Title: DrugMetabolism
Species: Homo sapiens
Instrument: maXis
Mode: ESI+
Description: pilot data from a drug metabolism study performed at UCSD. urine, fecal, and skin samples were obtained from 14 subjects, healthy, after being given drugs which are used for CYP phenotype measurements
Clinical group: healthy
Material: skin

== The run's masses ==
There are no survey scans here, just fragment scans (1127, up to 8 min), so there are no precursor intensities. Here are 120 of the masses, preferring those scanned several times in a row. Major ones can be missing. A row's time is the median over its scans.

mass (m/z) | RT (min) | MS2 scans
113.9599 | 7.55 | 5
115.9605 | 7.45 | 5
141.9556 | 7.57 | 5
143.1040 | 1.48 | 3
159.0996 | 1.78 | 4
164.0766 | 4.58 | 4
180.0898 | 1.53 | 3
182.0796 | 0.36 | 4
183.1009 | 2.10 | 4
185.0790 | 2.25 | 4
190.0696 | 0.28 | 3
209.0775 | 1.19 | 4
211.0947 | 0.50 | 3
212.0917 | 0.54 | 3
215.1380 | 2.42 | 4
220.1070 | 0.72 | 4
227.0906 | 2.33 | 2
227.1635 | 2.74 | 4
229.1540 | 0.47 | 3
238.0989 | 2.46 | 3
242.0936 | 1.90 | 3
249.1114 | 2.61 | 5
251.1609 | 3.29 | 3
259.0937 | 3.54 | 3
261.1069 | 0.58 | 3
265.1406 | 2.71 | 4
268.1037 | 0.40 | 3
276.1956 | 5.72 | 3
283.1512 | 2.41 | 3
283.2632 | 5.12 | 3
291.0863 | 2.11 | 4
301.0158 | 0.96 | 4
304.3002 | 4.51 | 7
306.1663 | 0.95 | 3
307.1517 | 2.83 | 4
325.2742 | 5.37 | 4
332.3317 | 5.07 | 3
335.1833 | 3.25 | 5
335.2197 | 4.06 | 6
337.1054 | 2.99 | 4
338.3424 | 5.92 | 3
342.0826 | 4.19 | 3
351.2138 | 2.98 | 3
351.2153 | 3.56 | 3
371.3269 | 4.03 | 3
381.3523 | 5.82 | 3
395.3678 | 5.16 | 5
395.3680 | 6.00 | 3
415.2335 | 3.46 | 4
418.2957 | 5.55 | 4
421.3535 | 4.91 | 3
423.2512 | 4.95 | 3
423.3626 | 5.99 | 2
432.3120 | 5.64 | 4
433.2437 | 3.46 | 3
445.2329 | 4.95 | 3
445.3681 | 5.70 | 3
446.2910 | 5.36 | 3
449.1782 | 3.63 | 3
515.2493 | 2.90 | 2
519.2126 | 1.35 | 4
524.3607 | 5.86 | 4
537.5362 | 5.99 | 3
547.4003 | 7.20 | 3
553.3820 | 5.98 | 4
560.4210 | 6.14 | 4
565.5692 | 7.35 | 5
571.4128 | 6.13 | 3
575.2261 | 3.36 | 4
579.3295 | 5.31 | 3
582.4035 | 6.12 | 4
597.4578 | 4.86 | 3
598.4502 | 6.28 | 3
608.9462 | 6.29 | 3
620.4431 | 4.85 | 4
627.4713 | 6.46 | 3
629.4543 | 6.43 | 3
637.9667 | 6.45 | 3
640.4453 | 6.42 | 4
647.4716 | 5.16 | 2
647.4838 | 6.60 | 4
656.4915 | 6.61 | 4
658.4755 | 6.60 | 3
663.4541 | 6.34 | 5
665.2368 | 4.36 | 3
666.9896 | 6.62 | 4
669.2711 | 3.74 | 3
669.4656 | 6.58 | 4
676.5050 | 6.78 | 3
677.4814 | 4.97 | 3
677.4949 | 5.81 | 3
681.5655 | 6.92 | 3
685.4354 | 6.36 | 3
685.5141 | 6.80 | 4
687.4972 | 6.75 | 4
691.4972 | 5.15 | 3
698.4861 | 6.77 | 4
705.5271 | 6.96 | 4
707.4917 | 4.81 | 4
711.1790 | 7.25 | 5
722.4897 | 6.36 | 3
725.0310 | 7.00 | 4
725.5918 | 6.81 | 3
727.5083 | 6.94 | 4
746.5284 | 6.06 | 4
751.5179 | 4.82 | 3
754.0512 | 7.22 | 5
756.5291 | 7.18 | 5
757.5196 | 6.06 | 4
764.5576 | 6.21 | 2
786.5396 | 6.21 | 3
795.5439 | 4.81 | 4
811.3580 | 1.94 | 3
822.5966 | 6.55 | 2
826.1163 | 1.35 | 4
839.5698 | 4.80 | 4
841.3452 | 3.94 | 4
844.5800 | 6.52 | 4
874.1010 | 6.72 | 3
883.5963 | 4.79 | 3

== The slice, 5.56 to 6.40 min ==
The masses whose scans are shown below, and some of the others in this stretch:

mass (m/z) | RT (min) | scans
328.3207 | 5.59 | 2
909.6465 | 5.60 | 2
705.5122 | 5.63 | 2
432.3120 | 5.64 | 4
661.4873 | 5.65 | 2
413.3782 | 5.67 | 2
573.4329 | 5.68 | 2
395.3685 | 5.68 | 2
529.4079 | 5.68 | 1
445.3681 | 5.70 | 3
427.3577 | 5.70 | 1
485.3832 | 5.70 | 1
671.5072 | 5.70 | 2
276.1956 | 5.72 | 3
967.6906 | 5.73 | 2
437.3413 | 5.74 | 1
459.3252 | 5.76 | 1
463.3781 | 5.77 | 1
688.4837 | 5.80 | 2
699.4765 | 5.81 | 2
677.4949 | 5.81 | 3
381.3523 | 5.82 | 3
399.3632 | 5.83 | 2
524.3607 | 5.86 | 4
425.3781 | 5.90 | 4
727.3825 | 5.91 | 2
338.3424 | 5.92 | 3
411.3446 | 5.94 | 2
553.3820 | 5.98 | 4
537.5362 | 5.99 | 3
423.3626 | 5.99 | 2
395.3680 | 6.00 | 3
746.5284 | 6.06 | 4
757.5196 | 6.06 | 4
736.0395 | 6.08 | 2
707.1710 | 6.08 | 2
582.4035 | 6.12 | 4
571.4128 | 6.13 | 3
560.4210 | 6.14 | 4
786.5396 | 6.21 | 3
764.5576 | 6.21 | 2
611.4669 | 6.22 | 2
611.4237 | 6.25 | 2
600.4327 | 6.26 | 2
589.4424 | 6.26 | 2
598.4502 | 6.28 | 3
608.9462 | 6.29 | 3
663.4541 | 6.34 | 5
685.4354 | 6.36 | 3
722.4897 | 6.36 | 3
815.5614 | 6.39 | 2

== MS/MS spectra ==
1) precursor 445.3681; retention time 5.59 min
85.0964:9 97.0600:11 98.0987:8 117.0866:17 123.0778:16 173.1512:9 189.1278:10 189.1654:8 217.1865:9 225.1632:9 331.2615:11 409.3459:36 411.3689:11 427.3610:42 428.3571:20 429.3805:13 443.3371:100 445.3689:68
Tentative composition C29H49O3+.

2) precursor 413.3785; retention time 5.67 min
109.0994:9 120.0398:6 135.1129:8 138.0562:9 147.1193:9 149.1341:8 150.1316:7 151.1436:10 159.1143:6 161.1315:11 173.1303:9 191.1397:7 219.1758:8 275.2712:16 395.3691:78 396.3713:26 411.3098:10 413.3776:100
Tentative composition C29H49O+.
Fragment ions: 413.3776 = C29H49O+ (precursor); 395.3691 = C29H47+ loss of H2O; 275.2712 = C20H35+; 173.1303 = C13H17+; 161.1315 = C12H17+; 109.0994 = C8H13+
Possible structures for C29H48O [M+H]+ (probability): 24-Methylenelophenol, C=C(CCC(C)C1CCC2C3=CCC4C(C)C(O)CCC4(C)C3CCC21C)C(C)C (0.25); 4,4-dimethyl-8,14-cholestadien-3beta-ol, CC(C)CCCC(C)C1CC=C2C3=C(CCC21C)C1(C)CCC(O)C(C)(C)C1CC3 (0.12); other (0.63)

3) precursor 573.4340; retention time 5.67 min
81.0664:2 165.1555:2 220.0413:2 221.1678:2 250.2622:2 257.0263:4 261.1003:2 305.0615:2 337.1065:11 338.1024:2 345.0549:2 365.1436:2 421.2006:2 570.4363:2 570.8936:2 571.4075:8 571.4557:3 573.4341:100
Composition C30H62NaO8+; not identified further. Another ion of the same compound would help confirm this.

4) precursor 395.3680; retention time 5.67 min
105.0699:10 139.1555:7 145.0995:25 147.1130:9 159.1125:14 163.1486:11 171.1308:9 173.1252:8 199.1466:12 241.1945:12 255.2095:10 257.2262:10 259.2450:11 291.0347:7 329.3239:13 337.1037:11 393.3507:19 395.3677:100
Tentative composition C29H47+. A better scan would help confirm this.

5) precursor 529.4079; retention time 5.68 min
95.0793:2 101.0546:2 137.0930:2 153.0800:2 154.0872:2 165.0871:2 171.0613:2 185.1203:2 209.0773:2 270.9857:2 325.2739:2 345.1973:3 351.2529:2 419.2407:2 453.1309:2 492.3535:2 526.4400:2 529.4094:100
Composition C28H58NaO7+; not identified further. Another ion of the same compound would help confirm this.

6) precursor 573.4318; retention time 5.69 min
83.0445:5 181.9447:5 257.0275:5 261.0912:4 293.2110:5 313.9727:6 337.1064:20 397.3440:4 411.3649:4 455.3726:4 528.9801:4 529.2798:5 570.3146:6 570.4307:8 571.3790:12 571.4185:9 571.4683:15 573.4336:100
Composition C30H62NaO8+; not identified further. Another ion of the same compound would help confirm this.

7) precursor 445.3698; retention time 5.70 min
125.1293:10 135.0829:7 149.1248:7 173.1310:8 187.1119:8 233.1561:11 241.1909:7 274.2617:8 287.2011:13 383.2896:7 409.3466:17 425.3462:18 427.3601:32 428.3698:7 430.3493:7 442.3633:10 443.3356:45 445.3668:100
Composition C29H49O3+; not identified further. A better scan would help confirm this.

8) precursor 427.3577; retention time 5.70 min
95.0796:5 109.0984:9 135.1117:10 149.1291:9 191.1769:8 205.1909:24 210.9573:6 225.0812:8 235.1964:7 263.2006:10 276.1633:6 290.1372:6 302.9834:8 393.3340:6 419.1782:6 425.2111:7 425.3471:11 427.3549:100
Tentative composition C29H47O2+.

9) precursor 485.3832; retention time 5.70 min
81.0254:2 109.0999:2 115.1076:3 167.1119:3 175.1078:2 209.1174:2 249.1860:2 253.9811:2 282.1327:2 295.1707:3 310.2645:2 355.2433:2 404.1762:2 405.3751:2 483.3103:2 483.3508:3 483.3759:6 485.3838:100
Tentative composition C26H54NaO6+. Another ion of the same compound would help confirm this.

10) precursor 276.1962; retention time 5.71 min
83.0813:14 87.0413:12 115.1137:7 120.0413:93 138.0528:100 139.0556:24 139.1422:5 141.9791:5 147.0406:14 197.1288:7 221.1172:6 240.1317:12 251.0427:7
Tentatively Menthyl anthranilate, CC1CCC(C(C)C)C(OC(=O)c2ccccc2N)C1 (C17H25NO2, [M+H]+). Much of the strong signal is not assigned to this ion.

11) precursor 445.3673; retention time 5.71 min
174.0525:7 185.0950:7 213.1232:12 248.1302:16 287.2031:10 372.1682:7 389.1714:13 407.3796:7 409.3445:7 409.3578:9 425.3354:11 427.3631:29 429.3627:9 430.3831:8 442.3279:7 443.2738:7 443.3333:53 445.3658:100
Composition C29H49O3+; not identified further. A better scan would help confirm this.

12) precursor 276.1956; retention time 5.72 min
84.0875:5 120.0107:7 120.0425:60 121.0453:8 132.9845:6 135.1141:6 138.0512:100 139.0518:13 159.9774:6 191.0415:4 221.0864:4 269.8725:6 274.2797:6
Composition C17H26NO2+; not identified further. Much of the strong signal is not assigned to this ion.

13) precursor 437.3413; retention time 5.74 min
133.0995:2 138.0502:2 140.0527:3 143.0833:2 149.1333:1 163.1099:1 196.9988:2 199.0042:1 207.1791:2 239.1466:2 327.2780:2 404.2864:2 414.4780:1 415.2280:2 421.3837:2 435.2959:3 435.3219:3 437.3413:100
Tentative composition C30H45O2+. A better scan would help confirm this.

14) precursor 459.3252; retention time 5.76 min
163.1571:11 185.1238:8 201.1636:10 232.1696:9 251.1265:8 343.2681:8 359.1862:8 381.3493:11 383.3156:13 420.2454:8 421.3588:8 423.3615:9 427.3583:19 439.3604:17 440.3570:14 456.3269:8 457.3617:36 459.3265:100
Tentative composition C30H44NaO2+. Another ion of the same compound would help confirm this.

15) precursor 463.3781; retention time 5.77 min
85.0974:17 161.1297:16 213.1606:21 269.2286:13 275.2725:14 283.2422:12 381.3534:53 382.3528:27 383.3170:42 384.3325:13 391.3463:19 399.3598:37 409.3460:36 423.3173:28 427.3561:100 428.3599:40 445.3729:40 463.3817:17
Tentative composition C29H51O4+.
Fragment ions: 427.3561 = C29H47O2+ loss of 2 H2O; 409.3460 = C29H45O+ loss of 3 H2O; 399.3598 = C28H47O+ loss of CH2O2 + H2O; 383.3170 = C23H43O4+ loss of C6H8; 381.3534 = C28H45+; 275.2725 = C20H35+; 213.1606 = C16H21+
Possible structures for C29H50O4 [M+H]+ (probability): CCC(CCC(C)C1CCC2=C3C(O)C(O)C4(O)CC(O)CCC4(C)C3CCC21C)C(C)C (0.10); other (0.90)

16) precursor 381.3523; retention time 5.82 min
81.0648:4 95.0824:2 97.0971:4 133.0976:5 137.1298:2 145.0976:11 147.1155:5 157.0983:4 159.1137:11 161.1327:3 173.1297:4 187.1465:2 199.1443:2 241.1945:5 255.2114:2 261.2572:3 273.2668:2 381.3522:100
Composition C28H45+; not identified further.

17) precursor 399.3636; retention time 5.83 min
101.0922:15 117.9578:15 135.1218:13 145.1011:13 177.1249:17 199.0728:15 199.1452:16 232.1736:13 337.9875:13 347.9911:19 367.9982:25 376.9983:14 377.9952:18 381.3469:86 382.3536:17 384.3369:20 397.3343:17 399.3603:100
Tentative composition C28H47O+.

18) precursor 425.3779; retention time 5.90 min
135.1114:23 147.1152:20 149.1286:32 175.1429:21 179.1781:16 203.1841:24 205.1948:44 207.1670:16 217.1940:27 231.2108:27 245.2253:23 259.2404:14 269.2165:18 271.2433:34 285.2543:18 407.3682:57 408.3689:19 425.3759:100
Composition C30H49O+; not identified further.
Fragment ions: 425.3759 = C30H49O+ (precursor); 407.3682 = C30H47+ loss of H2O; 285.2543 = C21H33+; 271.2433 = C20H31+; 259.2404 = C19H31+; 245.2253 = C18H29+; 231.2108 = C17H27+; 217.1940 = C16H25+; 205.1948 = C15H25+; 179.1781 = C13H23+; 147.1152 = C11H15+

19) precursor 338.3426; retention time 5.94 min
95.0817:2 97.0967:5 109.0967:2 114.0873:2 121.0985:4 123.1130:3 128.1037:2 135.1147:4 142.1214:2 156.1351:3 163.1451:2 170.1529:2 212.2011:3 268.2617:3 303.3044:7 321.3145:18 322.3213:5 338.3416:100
C22H44NO+; most likely C22H43NO as [M+H]+. No structure assigned. Likely class: Fatty Acyls.
Fragment ions: 338.3416 = C22H44NO+ (precursor); 321.3145 = C22H41O+ loss of NH3; 303.3044 = C22H39+ loss of H2O + NH3; 268.2617 = C17H34NO+ loss of C5H10; 212.2011 = C13H26NO+; 170.1529 = C10H20NO+; 142.1214 = C8H16NO+; 135.1147 = C10H15+

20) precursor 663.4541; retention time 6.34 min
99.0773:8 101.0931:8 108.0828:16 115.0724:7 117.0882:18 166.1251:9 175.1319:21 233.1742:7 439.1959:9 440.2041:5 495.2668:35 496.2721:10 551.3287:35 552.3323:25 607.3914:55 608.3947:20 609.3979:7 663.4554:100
[M+H]+ of C42H63O4P. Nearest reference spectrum Tris(2,4-di-tert-butylphenyl)phosphate, c1(C(C)(C)C)ccc(OP(=O)(Oc2ccc(C(C)(C)C)cc2C(C)(C)C)Oc2ccc(C(C)(C)C)cc2C(C)(C)C)c(C(C)(C)C)c1; the fit is partial, so an isomer is as likely.
Fragment ions: 663.4554 = C42H64O4P+ (precursor); 607.3914 = C38H56O4P+ loss of C4H8; 551.3287 = C34H48O4P+; 495.2668 = C30H40O4P+

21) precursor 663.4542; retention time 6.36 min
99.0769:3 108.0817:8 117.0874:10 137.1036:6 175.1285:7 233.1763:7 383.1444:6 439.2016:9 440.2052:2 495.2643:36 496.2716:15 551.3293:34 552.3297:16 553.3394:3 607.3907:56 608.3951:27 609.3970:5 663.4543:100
Neutral formula C42H63O4P ([M+H]+); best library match Tris(2,4-di-tert-butylphenyl)phosphate, SMILES CC(C)(C)c1ccc(OP(=O)(Oc2ccc(C(C)(C)C)cc2C(C)(C)C)Oc2ccc(C(C)(C)C)cc2C(C)(C)C)c(C(C)(C)C)c1.
Fragment ions: 663.4543 = C42H64O4P+ (precursor); 607.3907 = C38H56O4P+ loss of C4H8; 553.3394 = C34H50O4P+; 551.3293 = C34H48O4P+; 495.2643 = C30H40O4P+; 439.2016 = C26H32O4P+

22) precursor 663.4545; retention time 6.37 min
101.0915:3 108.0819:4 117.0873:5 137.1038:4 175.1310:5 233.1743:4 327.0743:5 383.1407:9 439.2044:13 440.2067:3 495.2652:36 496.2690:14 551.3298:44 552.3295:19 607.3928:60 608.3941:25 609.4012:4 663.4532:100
C42H63O4P, seen as [M+H]+. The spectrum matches Tris(2,4-di-tert-butylphenyl)phosphate, CC(C)(C)c1ccc(OP(=O)(Oc2ccc(C(C)(C)C)cc2C(C)(C)C)Oc2ccc(C(C)(C)C)cc2C(C)(C)C)c(C(C)(C)C)c1 (MSI level 2). No standard was run, so an isomer is possible.
Fragment ions: 663.4532 = C42H64O4P+ (precursor); 609.4012 = C38H58O4P+ loss of C4H6; 607.3928 = C38H56O4P+ loss of C4H8; 551.3298 = C34H48O4P+; 495.2652 = C30H40O4P+; 439.2044 = C26H32O4P+; 383.1407 = C22H24O4P+; 327.0743 = C18H16O4P+

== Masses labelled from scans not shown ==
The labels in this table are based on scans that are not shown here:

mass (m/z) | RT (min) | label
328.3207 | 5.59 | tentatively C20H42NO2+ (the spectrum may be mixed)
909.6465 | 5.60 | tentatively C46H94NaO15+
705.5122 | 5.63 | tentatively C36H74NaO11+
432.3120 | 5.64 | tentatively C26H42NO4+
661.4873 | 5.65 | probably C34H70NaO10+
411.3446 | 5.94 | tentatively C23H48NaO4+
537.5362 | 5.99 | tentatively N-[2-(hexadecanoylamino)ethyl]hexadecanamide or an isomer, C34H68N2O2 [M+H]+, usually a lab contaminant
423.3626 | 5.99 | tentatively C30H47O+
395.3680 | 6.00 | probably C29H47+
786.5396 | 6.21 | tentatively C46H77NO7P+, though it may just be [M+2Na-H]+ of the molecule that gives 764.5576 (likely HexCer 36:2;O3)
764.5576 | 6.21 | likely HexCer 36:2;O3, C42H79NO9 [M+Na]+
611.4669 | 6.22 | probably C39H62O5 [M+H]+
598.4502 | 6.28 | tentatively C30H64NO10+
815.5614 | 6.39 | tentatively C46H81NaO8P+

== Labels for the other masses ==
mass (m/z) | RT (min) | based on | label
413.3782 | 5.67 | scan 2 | tentatively C29H49O+
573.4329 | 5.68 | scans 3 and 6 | probably C30H62NaO8+
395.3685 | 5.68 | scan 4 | tentatively C29H47+
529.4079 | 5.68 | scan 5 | probably C28H58NaO7+
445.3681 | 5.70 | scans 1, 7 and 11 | tentatively C29H49O3+
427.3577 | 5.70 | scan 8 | tentatively C29H47O2+
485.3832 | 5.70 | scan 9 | tentatively C26H54NaO6+
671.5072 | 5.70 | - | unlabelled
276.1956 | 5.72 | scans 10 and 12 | tentatively Menthyl anthranilate, C17H25NO2 [M+H]+ (the spectrum may be mixed)
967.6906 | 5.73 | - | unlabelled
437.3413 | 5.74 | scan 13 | tentatively C30H45O2+
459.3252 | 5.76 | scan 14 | tentatively C30H44NaO2+
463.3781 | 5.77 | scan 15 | tentatively C29H51O4+
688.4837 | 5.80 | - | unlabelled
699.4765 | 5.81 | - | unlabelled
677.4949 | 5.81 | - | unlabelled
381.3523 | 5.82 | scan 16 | probably C28H45+
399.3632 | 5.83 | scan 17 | tentatively C28H47O+
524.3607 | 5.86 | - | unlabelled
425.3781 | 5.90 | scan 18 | C30H49O+
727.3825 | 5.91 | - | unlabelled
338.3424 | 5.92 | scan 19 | probably C22H43NO [M+H]+
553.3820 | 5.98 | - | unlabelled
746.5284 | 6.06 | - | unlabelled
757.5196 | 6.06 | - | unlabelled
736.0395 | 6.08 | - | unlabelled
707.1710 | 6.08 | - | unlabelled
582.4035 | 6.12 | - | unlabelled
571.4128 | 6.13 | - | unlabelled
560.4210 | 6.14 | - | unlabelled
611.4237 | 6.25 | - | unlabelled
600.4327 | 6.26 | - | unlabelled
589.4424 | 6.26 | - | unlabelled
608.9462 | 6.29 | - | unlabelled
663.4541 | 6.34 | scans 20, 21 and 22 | putatively Tris(2,4-di-tert-butylphenyl)phosphate, C42H63O4P [M+H]+, usually a lab contaminant
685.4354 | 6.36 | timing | probably [M+Na]+ of the molecule that gives 663.4541 (putatively Tris(2,4-di-tert-butylphenyl)phosphate), usually a lab contaminant
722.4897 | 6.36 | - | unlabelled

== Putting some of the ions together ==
- At 6.34 min, 2 masses probably come from one molecule, putatively Tris(2,4-di-tert-butylphenyl)phosphate (C42H63O4P), usually a lab contaminant: 663.4541 [M+H]+ and 685.4354 [M+Na]+.